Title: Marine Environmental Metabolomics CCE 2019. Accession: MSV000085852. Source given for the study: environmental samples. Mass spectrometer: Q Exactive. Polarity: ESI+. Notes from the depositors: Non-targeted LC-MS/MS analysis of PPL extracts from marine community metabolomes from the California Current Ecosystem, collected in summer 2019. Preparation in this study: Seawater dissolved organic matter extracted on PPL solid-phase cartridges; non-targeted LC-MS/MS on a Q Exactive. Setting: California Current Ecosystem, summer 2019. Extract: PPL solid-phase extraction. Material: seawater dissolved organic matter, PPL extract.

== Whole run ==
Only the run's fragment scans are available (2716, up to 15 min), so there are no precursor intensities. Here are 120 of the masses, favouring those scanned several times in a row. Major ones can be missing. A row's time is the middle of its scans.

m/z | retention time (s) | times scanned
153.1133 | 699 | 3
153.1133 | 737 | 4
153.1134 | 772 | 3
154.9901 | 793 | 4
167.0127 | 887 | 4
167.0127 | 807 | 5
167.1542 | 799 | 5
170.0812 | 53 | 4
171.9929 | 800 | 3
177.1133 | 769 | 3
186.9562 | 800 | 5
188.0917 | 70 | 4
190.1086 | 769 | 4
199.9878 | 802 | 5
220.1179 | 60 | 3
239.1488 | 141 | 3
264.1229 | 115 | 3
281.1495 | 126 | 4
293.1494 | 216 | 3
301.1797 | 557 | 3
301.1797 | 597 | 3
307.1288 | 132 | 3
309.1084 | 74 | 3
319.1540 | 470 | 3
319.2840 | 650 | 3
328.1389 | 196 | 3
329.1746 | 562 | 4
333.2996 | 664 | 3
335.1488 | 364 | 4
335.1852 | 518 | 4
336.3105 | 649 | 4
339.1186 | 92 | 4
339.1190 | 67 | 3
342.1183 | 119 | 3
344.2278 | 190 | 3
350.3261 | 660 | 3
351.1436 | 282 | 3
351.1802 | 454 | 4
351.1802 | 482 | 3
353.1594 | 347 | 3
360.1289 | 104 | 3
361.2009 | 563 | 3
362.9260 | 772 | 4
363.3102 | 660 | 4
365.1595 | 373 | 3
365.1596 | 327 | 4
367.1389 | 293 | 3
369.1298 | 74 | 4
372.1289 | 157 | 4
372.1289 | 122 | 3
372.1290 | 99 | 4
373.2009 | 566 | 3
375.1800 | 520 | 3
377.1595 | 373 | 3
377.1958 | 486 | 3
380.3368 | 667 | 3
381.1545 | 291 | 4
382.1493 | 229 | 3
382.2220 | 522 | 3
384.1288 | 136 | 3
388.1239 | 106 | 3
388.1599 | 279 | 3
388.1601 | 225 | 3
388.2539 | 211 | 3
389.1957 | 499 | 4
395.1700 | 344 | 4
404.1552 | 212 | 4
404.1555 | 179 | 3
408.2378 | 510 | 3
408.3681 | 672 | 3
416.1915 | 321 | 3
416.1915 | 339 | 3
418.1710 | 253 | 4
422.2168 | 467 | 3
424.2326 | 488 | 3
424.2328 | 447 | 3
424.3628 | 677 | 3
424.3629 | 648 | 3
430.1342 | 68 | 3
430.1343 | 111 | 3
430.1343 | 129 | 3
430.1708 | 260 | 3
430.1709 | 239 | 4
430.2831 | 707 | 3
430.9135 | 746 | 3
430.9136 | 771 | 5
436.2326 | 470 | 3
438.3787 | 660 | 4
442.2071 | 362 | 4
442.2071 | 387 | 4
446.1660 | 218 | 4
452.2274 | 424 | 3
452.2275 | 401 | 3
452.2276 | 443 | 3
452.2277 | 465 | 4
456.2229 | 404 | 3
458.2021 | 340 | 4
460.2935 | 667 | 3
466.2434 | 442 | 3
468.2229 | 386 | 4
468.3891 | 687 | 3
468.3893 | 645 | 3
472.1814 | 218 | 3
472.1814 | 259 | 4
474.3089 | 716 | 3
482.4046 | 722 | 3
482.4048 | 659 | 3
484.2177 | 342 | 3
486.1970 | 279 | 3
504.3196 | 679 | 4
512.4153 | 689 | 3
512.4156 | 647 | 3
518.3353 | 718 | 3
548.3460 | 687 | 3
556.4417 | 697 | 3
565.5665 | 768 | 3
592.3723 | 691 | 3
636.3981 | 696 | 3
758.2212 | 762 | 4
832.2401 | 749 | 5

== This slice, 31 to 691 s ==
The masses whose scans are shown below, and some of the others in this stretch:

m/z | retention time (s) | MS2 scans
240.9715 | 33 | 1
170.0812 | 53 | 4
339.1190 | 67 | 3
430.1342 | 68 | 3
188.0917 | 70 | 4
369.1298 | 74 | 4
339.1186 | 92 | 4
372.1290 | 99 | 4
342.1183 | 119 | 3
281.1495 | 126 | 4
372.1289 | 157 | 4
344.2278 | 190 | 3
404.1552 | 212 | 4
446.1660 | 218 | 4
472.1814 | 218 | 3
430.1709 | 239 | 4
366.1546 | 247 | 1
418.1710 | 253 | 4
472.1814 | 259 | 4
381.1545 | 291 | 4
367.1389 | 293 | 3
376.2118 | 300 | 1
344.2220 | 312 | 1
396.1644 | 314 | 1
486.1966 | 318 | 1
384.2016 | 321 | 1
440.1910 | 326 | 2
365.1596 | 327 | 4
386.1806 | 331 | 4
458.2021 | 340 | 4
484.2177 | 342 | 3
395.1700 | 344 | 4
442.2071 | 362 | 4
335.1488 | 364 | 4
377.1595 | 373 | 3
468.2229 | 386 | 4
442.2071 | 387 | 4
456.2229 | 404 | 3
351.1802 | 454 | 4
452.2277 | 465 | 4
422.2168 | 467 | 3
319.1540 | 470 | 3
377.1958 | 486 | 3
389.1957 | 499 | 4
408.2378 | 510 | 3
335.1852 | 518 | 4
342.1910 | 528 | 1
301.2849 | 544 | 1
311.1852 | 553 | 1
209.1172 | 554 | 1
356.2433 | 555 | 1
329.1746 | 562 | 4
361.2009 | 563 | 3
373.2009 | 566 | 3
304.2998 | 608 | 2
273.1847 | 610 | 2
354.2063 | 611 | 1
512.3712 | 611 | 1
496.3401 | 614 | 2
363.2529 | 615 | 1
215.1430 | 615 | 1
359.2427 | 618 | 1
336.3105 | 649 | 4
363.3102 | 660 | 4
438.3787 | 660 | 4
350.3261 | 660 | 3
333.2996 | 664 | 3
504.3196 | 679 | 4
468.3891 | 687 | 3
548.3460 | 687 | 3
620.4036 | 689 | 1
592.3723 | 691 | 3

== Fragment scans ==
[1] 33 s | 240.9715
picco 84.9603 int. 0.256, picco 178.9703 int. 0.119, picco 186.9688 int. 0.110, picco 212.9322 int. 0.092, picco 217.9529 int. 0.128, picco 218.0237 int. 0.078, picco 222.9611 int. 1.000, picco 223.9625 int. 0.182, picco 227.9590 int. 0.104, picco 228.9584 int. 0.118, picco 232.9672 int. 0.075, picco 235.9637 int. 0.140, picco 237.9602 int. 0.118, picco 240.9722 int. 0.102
Likely inorganic or metal-containing ion.

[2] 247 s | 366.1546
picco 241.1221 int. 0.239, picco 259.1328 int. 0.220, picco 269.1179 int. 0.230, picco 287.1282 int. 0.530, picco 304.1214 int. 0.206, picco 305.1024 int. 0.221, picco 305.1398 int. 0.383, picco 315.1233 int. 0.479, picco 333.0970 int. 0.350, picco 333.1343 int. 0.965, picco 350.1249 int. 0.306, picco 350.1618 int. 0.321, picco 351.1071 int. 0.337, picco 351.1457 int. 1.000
Tentative composition C18H24NO7+.

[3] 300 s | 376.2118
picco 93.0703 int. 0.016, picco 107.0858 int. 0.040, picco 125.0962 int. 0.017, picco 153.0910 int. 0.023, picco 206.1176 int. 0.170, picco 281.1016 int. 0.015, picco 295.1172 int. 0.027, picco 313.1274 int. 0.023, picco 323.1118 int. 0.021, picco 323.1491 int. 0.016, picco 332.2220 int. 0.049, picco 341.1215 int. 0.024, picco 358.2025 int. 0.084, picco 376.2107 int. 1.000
Ion C21H30NO5+, likely [M+H]+ of C21H29NO5; structure open.
Assigned peaks: 93.0703 C7H9+ | 107.0858 C8H11+ | 125.0962 C8H13O+ | 153.0910 C9H13O2+ | 206.1176 C12H16NO2+ | 332.2220 C20H30NO3+ | 358.2025 C21H28NO4+ | 376.2107 C21H30NO5+ precursor

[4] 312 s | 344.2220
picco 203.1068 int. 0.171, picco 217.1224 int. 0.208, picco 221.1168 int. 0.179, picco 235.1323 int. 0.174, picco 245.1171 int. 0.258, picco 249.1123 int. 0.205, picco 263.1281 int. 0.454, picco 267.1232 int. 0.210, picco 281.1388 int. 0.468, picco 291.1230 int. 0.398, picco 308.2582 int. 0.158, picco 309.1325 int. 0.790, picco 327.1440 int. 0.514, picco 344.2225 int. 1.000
Composition C21H30NO3+; not identified further. This scan alone may not settle the call.

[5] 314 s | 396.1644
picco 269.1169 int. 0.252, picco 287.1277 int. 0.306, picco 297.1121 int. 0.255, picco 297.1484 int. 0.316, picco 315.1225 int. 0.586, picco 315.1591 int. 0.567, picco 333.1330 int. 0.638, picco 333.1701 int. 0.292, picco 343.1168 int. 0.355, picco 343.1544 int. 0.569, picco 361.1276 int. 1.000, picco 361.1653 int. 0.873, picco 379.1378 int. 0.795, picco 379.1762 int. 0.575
Ion C19H26NO8+, likely [M+NH4]+ of C19H22O8; structure open.
Assigned peaks: 269.1169 C17H17O3+ | 287.1277 C17H19O4+ | 297.1121 C18H17O4+ | 315.1225 C18H19O5+ | 333.1330 C18H21O6+

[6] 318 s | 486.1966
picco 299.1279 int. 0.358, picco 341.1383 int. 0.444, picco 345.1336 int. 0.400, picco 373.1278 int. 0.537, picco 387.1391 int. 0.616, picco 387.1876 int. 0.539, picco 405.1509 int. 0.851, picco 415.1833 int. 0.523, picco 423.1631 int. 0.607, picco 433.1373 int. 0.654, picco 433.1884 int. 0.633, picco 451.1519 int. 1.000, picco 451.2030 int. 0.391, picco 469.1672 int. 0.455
Composition C22H32NO11+; not identified further. This scan alone may not settle the call.
Assigned peaks: 341.1383 C20H21O5+ | 345.1336 C19H21O6+ | 373.1278 C20H21O7+ | 415.1833 C19H29NO9+•

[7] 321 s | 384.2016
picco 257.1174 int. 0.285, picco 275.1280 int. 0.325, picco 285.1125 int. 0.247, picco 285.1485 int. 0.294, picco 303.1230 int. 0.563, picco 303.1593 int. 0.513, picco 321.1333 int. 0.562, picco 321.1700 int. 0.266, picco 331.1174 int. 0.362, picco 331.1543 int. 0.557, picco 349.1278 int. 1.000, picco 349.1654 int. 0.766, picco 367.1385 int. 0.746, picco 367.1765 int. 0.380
Ion C19H30NO7+, likely [M+NH4]+ of C19H26O7; structure open.
Assigned peaks: 257.1174 C16H17O3+ | 275.1280 C16H19O4+ | 285.1125 C17H17O4+ | 285.1485 C18H21O3+ | 303.1230 C17H19O5+ | 303.1593 C18H23O4+ | 321.1333 C17H21O6+ | 321.1700 C18H25O5+ | 331.1543 C19H23O5+ | 349.1654 C19H25O6+ | 367.1765 C19H27O7+

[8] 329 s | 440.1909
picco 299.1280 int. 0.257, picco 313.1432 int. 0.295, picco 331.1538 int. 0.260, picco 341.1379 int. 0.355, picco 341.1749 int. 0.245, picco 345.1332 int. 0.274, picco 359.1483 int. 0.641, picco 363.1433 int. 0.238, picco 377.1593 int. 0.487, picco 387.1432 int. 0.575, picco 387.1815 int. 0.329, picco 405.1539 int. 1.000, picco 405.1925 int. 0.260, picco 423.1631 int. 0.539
Ion C21H30NO9+, likely [M+NH4]+ of C21H26O9; structure open.

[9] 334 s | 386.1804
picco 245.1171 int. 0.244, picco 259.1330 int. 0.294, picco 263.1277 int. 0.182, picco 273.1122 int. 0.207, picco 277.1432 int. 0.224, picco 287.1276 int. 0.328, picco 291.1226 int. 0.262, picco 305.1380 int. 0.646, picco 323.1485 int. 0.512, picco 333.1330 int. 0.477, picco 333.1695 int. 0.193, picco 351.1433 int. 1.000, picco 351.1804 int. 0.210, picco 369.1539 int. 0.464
Ion C18H28NO8+, likely [M+NH4]+ of C18H24O8; structure open.
Assigned peaks: 245.1171 C15H17O3+ | 259.1330 C16H19O3+ | 263.1277 C15H19O4+ | 273.1122 C16H17O4+ | 277.1432 C16H21O4+ | 287.1276 C17H19O4+ | 291.1226 C16H19O5+ | 305.1380 C17H21O5+ | 333.1330 C18H21O6+

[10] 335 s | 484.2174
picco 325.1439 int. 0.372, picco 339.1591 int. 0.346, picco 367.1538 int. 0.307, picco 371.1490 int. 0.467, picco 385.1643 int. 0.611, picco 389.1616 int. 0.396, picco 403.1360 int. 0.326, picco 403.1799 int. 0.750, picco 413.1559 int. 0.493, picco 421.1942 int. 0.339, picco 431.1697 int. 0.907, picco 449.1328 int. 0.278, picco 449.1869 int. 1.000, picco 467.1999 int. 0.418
Composition C23H34NO10+; not identified further.
Assigned peaks: 325.1439 C20H21O4+ | 339.1591 C21H23O4+ | 367.1538 C22H23O5+ | 371.1490 C21H23O6+ | 385.1643 C22H25O6+ | 421.1942 C18H31NO10+• | 431.1697 C23H27O8+

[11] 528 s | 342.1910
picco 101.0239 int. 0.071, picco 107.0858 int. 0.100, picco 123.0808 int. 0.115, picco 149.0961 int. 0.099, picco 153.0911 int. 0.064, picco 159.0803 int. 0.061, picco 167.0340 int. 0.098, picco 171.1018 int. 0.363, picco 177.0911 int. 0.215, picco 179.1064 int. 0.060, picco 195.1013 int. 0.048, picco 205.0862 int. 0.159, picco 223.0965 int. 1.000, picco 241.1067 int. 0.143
Ion C17H28NO6+, likely [M+NH4]+ of C17H24O6; structure open.
Assigned peaks: 101.0239 C4H5O3+ | 107.0858 C8H11+ | 123.0808 C8H11O+ | 149.0961 C10H13O+ | 153.0911 C9H13O2+ | 159.0803 C11H11O+ | 167.0340 C8H7O4+ | 171.1018 C9H15O3+ | 177.0911 C11H13O2+ | 179.1064 C11H15O2+ | 195.1013 C11H15O3+ | 223.0965 C12H15O4+ | 241.1067 C12H17O5+

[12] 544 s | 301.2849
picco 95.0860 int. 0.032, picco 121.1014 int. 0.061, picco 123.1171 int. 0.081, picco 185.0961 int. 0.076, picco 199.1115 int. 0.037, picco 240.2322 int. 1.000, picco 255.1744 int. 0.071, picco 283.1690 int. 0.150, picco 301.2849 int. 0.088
Ion C17H37N2O2+, likely [M+H]+ of C17H36N2O2; structure open.
Assigned peaks: 121.1014 C9H13+ | 123.1171 C9H15+ | 240.2322 C15H30NO+ | 301.2849 C17H37N2O2+ precursor
Possible structures for C17H36N2O2 [M+H]+ (probability): lauramidopropyl dimethylamine oxide, CCCCCCCCCCCC(=O)NCCC[N+](C)(C)[O-] 49% | something else 51%

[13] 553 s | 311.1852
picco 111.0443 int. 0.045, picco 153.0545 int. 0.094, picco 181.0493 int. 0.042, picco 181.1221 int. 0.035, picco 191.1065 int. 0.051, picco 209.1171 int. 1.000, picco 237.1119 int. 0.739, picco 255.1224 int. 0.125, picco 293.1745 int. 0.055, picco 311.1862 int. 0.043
Ion C17H27O5+, likely [M+H]+ of C17H26O5; structure open.
Assigned peaks: 111.0443 C6H7O2+ | 153.0545 C8H9O3+ | 181.0493 C9H9O4+ | 191.1065 C12H15O2+ | 209.1171 C12H17O3+ | 237.1119 C13H17O4+ | 255.1224 C13H19O5+ | 293.1745 C17H25O4+ | 311.1862 C17H27O5+ precursor

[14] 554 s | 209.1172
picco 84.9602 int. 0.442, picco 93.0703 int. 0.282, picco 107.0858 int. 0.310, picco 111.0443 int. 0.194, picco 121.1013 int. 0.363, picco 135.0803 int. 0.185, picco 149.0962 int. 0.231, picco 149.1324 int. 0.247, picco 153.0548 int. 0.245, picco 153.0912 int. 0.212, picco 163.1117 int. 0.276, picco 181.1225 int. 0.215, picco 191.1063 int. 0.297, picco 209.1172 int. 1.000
Composition C12H17O3+; not identified further.
Assigned peaks: 93.0703 C7H9+ | 107.0858 C8H11+ | 111.0443 C6H7O2+ | 121.1013 C9H13+ | 135.0803 C9H11O+ | 149.0962 C10H13O+ | 153.0548 C8H9O3+ | 153.0912 C9H13O2+ | 163.1117 C11H15O+ | 181.1225 C11H17O2+ | 191.1063 C12H15O2+ | 209.1172 C12H17O3+ precursor

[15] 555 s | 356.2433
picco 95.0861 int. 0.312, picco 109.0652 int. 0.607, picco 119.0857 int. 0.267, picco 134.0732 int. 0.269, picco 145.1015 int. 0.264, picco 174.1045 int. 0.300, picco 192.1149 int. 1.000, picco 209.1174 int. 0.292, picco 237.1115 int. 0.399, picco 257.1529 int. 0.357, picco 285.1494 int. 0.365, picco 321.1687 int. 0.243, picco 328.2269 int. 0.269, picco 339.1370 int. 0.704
Tentative composition C19H34NO5+.
Assigned peaks: 95.0861 C7H11+ | 109.0652 C7H9O+ | 119.0857 C9H11+ | 134.0732 C9H10O+• | 145.1015 C11H13+ | 174.1045 C12H14O+• | 192.1149 C12H16O2+• | 209.1174 C12H17O3+

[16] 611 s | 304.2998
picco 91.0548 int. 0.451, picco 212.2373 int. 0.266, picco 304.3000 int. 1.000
Composition C21H38N+; not identified further. Class: Benzene and substituted derivatives.
Assigned peaks: 91.0548 C7H7+ | 212.2373 C14H30N+ | 304.3000 C21H38N+ precursor

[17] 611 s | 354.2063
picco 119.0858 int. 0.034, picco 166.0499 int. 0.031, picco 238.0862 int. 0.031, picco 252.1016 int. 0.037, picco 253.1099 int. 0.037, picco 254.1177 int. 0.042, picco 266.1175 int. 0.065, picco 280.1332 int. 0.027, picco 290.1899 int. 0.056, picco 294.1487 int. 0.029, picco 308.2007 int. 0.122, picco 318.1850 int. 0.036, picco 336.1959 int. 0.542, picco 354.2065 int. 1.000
Composition C22H28NO3+; not identified further.
Assigned peaks: 119.0858 C9H11+ | 166.0499 C8H8NO3+ | 238.0862 C15H12NO2+ | 252.1016 C16H14NO2+ | 254.1177 C16H16NO2+ | 266.1175 C17H16NO2+ | 280.1332 C18H18NO2+ | 290.1899 C21H24N+ | 294.1487 C19H20NO2+ | 308.2007 C21H26NO+ | 318.1850 C22H24NO+ | 336.1959 C22H26NO2+ | 354.2065 C22H28NO3+ precursor

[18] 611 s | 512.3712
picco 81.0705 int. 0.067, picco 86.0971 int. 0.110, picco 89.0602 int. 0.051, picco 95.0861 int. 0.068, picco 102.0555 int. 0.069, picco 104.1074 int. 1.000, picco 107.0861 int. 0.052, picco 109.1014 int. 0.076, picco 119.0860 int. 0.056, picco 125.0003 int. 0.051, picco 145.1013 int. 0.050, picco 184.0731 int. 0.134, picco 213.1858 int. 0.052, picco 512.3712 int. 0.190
Composition C25H55NO7P+; not identified further. Class: Glycerophospholipids.
Assigned peaks: 81.0705 C6H9+ | 86.0971 C5H12N+ | 95.0861 C7H11+ | 102.0555 C4H8NO2+ | 104.1074 C5H14NO+ | 107.0861 C8H11+ | 109.1014 C8H13+ | 119.0860 C9H11+ | 125.0003 C2H6O4P+ | 145.1013 C11H13+ | 184.0731 C5H15NO4P+ | 213.1858 C13H25O2+ | 512.3712 C25H55NO7P+ precursor

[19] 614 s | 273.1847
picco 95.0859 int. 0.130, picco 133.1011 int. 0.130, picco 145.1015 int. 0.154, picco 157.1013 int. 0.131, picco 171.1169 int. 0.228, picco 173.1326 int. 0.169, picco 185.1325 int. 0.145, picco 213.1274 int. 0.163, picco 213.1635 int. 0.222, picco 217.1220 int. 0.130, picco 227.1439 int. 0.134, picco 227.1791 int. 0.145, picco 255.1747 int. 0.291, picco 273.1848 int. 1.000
Composition C18H25O2+; not identified further.
Assigned peaks: 95.0859 C7H11+ | 133.1011 C10H13+ | 145.1015 C11H13+ | 157.1013 C12H13+ | 171.1169 C13H15+ | 173.1326 C13H17+ | 185.1325 C14H17+ | 213.1274 C15H17O+ | 213.1635 C16H21+ | 217.1220 C14H17O2+ | 227.1439 C16H19O+ | 227.1791 C17H23+ | 255.1747 C18H23O+ | 273.1848 C18H25O2+ precursor

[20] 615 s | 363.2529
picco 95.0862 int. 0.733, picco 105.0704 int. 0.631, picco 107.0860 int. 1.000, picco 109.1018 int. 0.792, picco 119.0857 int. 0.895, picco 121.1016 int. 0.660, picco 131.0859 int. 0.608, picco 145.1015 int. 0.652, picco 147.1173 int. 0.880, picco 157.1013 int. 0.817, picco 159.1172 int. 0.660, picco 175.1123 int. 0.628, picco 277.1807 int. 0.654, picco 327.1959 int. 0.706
Composition C22H35O4+; not identified further.
Assigned peaks: 95.0862 C7H11+ | 105.0704 C8H9+ | 107.0860 C8H11+ | 109.1018 C8H13+ | 119.0857 C9H11+ | 121.1016 C9H13+ | 131.0859 C10H11+ | 145.1015 C11H13+ | 147.1173 C11H15+ | 157.1013 C12H13+ | 159.1172 C12H15+ | 175.1123 C12H15O+ | 277.1807 C17H25O3+

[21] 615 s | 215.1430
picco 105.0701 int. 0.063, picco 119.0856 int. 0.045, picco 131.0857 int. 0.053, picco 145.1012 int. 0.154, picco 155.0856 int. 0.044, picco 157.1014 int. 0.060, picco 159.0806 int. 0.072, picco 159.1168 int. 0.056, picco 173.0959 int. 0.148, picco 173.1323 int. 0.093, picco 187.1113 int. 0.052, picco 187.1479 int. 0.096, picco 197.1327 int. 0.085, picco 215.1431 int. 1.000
Composition C15H19O+; not identified further. Class: Prenol lipids.
Assigned peaks: 105.0701 C8H9+ | 119.0856 C9H11+ | 131.0857 C10H11+ | 145.1012 C11H13+ | 155.0856 C12H11+ | 157.1014 C12H13+ | 159.0806 C11H11O+ | 159.1168 C12H15+ | 173.1323 C13H17+ | 187.1113 C13H15O+ | 187.1479 C14H19+ | 197.1327 C15H17+ | 215.1431 C15H19O+ precursor

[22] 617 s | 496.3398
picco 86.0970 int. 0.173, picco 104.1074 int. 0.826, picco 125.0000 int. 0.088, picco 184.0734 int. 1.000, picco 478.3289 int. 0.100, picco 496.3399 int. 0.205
[M+H]+ of LPC 16:0, C24H50NO7P (rule-based lipid annotation).
Assigned peaks: 86.0970 C5H12N+ | 104.1074 C5H14NO+ | 125.0000 C2H6O4P+ | 184.0734 C5H15NO4P+ | 478.3289 C24H49NO6P+ | 496.3399 C24H51NO7P+ precursor

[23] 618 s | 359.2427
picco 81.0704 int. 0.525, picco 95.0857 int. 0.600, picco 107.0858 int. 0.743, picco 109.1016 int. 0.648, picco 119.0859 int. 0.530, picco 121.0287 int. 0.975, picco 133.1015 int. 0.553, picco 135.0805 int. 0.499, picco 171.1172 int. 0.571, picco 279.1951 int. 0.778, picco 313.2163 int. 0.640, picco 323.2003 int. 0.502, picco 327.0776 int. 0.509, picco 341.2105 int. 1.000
Tentative composition C19H35O6+. The call may need more than this one scan.
Assigned peaks: 81.0704 C6H9+ | 95.0857 C7H11+ | 107.0858 C8H11+ | 109.1016 C8H13+ | 119.0859 C9H11+ | 121.0287 C7H5O2+ | 133.1015 C10H13+ | 135.0805 C9H11O+ | 171.1172 C13H15+ | 279.1951 C17H27O3+

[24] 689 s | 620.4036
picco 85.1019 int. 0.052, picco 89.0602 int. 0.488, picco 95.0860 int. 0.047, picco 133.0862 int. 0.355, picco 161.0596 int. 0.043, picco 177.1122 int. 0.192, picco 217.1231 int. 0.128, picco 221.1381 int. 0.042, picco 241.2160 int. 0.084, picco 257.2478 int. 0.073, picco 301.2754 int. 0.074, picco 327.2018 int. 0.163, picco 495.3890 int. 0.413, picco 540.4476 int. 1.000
Tentative composition C28H62NO11S+. The call may need more than this one scan.
Assigned peaks: 85.1019 C6H13+ | 89.0602 C4H9O2+ | 95.0860 C7H11+ | 133.0862 C6H13O3+ | 161.0596 C10H9O2+ | 177.1122 C8H17O4+ | 217.1231 C14H17O2+ | 221.1381 C10H21O5+ | 241.2160 C15H29O2+ | 257.2478 C16H33O2+ | 327.2018 C14H31O8+ | 495.3890 C26H55O8+
Possible structures for C28H58O11S [M+NH4]+ (probability): CCCCCCCCCCCCCCOCCOCCOCCOCCOCCOCCOCCOS(=O)(=O)O 51% | something else 49%

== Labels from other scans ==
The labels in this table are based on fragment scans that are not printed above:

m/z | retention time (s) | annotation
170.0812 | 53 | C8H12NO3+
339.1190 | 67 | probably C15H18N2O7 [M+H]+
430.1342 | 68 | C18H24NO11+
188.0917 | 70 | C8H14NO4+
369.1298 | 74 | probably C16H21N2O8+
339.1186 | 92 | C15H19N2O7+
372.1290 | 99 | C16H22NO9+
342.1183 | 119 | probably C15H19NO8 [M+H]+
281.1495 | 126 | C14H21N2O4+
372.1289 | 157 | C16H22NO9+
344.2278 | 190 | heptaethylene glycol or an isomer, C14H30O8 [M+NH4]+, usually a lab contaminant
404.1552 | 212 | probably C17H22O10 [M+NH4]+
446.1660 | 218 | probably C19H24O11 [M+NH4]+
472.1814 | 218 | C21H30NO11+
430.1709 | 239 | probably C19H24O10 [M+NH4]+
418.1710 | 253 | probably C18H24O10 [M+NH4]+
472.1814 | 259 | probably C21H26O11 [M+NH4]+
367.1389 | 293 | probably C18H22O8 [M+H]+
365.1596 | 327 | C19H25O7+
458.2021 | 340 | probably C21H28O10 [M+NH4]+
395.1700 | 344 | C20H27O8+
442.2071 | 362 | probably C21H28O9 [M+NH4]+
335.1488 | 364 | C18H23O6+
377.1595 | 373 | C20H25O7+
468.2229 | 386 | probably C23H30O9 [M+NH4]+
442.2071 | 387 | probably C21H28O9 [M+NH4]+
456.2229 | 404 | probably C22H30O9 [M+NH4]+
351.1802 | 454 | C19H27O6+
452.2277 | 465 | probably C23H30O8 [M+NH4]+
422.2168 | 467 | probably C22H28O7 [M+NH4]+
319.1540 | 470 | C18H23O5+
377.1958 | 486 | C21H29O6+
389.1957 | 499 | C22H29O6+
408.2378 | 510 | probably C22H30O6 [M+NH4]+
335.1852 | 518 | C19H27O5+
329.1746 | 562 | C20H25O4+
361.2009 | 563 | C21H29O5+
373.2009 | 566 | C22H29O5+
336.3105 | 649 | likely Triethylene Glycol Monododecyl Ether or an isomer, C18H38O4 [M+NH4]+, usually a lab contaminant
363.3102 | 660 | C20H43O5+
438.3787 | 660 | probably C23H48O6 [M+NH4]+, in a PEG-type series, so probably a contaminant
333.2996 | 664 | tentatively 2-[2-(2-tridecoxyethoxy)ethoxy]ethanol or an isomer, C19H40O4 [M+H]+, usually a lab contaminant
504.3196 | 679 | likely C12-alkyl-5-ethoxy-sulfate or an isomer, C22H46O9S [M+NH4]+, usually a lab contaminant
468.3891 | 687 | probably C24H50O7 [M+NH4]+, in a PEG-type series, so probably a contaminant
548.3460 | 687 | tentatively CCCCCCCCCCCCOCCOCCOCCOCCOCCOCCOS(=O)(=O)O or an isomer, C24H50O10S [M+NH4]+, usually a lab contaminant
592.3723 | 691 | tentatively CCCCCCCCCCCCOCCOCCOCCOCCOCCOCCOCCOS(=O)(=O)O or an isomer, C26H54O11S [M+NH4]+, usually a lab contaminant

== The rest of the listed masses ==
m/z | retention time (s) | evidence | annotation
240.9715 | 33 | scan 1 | probably an inorganic or metal-containing ion
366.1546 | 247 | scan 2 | tentatively C18H24NO7+
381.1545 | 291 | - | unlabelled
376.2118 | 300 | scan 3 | probably C21H29NO5 [M+H]+
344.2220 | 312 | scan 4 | probably C21H30NO3+
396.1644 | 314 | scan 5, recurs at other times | probably C19H22O8 [M+NH4]+ (perhaps background, or a peak's tail)
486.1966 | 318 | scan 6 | probably C22H32NO11+
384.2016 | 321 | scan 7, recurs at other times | probably C19H26O7 [M+NH4]+ (perhaps background, or a peak's tail)
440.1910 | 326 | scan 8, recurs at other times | probably C21H26O9 [M+NH4]+ (perhaps background, or a peak's tail)
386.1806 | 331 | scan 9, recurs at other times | probably C18H24O8 [M+NH4]+ (perhaps background, or a peak's tail)
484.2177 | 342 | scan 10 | C23H34NO10+
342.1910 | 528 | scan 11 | probably C17H24O6 [M+NH4]+
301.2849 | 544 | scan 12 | probably C17H36N2O2 [M+H]+
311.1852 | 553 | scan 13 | probably C17H26O5 [M+H]+
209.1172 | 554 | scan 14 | C12H17O3+
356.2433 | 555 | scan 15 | tentatively C19H34NO5+
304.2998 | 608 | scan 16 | C21H38N+
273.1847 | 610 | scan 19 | C18H25O2+
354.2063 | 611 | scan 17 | C22H28NO3+
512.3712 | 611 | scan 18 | C25H55NO7P+
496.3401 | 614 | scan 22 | LPC 16:0, C24H50NO7P [M+H]+
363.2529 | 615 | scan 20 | C22H35O4+
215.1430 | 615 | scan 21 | C15H19O+
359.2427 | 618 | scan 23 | tentatively C19H35O6+
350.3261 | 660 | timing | probably [M+NH4]+ of the molecule that gives 333.2996 (tentatively 2-[2-(2-tridecoxyethoxy)ethoxy]ethanol or an isomer), usually a lab contaminant
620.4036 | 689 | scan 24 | tentatively C28H62NO11S+

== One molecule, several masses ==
- At 664 s, 2 masses probably come from one molecule, tentatively 2-[2-(2-tridecoxyethoxy)ethoxy]ethanol or an isomer (C19H40O4), usually a lab contaminant: 333.2996 [M+H]+ and 350.3261 [M+NH4]+.